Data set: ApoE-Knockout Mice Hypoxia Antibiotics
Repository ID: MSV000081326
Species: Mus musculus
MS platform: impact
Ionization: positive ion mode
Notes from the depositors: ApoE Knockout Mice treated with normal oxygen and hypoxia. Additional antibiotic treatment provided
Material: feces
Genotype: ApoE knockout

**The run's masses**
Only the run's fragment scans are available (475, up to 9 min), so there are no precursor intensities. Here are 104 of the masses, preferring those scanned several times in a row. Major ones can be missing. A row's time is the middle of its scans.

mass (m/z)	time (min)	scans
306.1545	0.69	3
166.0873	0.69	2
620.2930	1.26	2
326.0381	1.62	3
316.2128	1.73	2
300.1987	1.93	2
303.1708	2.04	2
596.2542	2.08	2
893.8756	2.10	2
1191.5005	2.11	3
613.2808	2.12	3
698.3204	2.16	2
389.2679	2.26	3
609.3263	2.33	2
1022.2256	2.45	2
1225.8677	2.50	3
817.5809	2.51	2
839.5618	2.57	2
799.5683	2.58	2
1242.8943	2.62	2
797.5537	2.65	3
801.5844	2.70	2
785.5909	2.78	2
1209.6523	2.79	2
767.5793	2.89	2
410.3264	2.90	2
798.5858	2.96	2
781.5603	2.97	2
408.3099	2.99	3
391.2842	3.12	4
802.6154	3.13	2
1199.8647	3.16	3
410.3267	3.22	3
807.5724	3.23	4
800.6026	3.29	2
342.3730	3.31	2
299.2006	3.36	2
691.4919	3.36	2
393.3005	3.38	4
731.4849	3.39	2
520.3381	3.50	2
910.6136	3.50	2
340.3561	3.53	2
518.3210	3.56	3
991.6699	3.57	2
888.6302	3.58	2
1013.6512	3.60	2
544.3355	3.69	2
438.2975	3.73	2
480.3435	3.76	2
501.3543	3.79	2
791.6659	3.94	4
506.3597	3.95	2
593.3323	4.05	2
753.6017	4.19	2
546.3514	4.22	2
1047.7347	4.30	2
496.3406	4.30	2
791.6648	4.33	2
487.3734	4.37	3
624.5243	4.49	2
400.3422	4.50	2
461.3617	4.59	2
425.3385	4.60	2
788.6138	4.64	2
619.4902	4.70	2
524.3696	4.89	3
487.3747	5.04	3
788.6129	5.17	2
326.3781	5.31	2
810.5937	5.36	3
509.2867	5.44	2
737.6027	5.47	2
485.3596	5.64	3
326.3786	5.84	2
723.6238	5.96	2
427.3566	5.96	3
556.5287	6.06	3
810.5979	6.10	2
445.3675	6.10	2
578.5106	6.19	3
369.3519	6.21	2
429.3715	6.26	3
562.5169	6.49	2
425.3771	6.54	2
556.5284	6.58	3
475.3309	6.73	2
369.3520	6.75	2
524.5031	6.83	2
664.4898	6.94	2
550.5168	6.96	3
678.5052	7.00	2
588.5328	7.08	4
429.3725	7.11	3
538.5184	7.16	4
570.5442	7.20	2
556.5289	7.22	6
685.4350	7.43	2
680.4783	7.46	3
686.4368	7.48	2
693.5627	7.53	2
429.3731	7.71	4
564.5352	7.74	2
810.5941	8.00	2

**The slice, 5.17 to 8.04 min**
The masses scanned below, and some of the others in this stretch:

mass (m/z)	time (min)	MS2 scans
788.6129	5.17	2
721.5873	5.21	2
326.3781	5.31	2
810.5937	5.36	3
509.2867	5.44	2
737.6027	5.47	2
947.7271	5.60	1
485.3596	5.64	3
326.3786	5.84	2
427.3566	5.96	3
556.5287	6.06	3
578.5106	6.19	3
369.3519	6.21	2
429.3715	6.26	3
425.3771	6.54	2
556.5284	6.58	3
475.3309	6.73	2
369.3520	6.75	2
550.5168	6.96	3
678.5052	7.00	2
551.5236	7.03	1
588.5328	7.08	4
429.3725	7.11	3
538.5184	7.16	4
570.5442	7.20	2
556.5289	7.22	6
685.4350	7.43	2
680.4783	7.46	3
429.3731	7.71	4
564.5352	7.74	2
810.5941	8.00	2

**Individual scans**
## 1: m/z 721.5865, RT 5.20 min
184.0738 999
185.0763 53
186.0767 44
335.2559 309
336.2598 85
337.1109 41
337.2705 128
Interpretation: Probably PC O-31:1, C39H78NO7P, as [M+NH4]+. Estimated probability 0.76.

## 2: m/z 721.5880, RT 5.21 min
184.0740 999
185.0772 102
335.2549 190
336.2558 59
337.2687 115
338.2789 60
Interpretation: Ion C39H82N2O7P+, likely [M+H]+ of C39H81N2O7P; structure open. Estimated probability 0.78.

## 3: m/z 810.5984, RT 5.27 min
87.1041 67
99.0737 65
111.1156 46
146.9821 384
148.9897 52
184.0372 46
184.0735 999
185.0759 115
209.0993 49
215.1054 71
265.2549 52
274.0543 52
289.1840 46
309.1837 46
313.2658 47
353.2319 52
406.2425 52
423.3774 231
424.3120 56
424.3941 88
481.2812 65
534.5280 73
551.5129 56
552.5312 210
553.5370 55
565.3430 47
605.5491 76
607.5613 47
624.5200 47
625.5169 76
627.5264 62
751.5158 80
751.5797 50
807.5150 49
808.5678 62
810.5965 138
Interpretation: Probably PC 38:4, C46H84NO8P, as [M+H]+. Estimated probability 0.84.

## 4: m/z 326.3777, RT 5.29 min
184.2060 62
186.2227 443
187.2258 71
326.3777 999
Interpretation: [M]+ of C22H48N; a weak lead is Didecyl-dimethylammonium, CCCCCCCCCC[N+](C)(C)CCCCCCCCCC or something close to it. Estimated probability 0.52. Class: Organonitrogen compounds. This scan alone may not settle the call.

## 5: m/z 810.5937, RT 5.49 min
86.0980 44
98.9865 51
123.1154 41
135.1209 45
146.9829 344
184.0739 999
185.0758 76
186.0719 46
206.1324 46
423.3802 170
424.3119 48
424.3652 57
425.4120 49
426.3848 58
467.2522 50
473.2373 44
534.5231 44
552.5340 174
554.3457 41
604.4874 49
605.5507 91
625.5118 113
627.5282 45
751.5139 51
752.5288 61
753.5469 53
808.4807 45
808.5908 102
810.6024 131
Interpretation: Assigned product ions: 605.5507 C39H73O4+, 552.5340 C35H70NO3+, 423.3802 C27H51O3+, 184.0739 C5H15NO4P+. Ion C46H85NO8P+, likely [M+H]+ of C46H84NO8P; structure open. Estimated probability 0.76. Class: Glycerophospholipids.

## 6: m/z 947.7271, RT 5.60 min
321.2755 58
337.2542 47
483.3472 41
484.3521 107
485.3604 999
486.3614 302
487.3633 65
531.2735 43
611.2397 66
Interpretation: Tentative composition C58H100NaO8+. This ion alone may not settle the call. Estimated probability 0.70.

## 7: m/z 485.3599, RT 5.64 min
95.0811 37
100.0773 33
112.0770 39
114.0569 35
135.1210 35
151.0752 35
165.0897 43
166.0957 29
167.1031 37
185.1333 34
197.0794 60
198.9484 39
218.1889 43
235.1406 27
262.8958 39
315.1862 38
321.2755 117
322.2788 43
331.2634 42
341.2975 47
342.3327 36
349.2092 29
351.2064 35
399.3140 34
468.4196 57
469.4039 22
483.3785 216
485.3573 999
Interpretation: Tentative composition C29H50NaO4+. This ion alone may not settle the call.

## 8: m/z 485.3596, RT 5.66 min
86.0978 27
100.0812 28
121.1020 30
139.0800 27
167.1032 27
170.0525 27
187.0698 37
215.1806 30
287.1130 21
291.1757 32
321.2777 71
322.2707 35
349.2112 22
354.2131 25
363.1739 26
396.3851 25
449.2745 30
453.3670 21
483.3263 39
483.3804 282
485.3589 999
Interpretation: Tentative composition C29H50NaO4+. This ion alone may not settle the call.

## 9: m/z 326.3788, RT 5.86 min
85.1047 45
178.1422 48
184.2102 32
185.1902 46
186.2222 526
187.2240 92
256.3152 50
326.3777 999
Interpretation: [M]+ of C22H48N; a weak lead is Didecyl-dimethylammonium, CCCCCCCCCC[N+](C)(C)CCCCCCCCCC or something close to it. Estimated probability 0.52. Class: Organonitrogen compounds. This scan alone may not settle the call.

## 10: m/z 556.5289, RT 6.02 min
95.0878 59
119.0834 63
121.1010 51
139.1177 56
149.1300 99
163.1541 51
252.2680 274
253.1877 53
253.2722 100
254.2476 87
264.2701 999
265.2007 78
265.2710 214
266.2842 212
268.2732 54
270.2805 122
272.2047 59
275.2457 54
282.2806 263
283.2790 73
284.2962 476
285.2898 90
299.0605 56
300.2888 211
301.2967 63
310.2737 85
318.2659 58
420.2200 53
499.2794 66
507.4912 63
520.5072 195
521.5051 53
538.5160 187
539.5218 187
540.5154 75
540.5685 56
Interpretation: Neutral losses: 2 H2O to 520.5072. Assigned product ions: 284.2962 C18H38NO+, 282.2806 C18H36NO+, 264.2701 C18H34N+, 252.2680 C17H34N+. A weak lead: Cer 34:0;O3, C34H69NO4, [M+H]+. Estimated probability 0.53.

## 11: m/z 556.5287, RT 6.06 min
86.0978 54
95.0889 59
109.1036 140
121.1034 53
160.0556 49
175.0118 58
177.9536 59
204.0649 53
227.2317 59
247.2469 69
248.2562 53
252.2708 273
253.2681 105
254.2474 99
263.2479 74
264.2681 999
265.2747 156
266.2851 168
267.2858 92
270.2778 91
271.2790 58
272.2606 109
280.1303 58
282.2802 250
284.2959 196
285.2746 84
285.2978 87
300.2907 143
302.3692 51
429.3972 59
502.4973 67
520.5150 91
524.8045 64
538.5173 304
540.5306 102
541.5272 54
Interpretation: Neutral losses: H2O to 538.5173. Peaks explained: 538.5173 C34H68NO3+, 284.2959 C18H38NO+, 282.2802 C18H36NO+, 266.2851 C18H36N+, 264.2681 C18H34N+, 252.2708 C17H34N+. A weak lead: Cer 34:0;O3, C34H69NO4, [M+H]+. Estimated probability 0.60.

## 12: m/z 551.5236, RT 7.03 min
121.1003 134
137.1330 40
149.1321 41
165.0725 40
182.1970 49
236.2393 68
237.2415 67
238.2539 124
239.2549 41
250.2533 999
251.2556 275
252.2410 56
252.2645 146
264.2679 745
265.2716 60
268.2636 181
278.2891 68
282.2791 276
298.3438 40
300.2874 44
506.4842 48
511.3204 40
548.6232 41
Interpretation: Probably Cer 35:2;O2, C35H67NO3, as [M+H]+. What was isolated is the M+1 isotope of that ion. Estimated probability 0.77.

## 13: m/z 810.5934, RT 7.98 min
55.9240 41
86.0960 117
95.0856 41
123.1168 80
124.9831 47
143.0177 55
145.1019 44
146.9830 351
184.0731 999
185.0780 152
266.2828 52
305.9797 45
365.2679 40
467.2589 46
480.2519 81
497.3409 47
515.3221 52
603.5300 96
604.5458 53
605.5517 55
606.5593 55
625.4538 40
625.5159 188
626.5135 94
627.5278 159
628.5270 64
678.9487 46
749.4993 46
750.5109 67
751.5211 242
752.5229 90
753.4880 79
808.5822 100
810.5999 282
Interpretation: Neutral losses: C3H9N to 751.5211. Ion C46H85NO8P+, likely [M+H]+ of C46H84NO8P; structure open. Estimated probability 0.76. Class: Glycerophospholipids.

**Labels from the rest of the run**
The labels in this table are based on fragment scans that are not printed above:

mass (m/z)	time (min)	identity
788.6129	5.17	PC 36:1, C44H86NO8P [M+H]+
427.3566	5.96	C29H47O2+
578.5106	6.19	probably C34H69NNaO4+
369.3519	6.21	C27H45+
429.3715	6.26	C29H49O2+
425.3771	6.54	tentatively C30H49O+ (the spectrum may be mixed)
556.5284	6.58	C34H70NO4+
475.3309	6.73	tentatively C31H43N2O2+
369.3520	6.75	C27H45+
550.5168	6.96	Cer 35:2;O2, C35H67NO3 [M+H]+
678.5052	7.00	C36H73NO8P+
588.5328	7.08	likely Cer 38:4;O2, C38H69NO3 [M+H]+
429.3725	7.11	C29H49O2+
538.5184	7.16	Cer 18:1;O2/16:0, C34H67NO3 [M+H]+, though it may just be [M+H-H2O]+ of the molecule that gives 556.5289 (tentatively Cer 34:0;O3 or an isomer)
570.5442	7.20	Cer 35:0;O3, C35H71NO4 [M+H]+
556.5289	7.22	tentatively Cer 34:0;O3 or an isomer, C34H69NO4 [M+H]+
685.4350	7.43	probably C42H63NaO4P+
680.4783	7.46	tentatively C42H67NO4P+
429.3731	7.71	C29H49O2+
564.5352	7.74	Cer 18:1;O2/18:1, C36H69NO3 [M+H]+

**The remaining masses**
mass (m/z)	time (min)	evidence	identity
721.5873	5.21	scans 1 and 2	likely PC O-31:1, C39H78NO7P [M+NH4]+
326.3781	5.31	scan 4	tentatively Didecyl-dimethylammonium or an isomer, C22H48N [M]+, usually a lab contaminant
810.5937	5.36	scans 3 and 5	likely PC 38:4, C46H84NO8P [M+H]+
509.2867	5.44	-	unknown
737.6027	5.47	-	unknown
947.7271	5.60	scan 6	tentatively C58H100NaO8+
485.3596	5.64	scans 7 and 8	tentatively C29H50NaO4+
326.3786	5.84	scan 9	tentatively Didecyl-dimethylammonium or an isomer, C22H48N [M]+, usually a lab contaminant
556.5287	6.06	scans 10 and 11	tentatively Cer 34:0;O3, C34H69NO4 [M+H]+
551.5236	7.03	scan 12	perhaps an isotope peak of C35H68NO3+
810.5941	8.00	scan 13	probably C46H84NO8P [M+H]+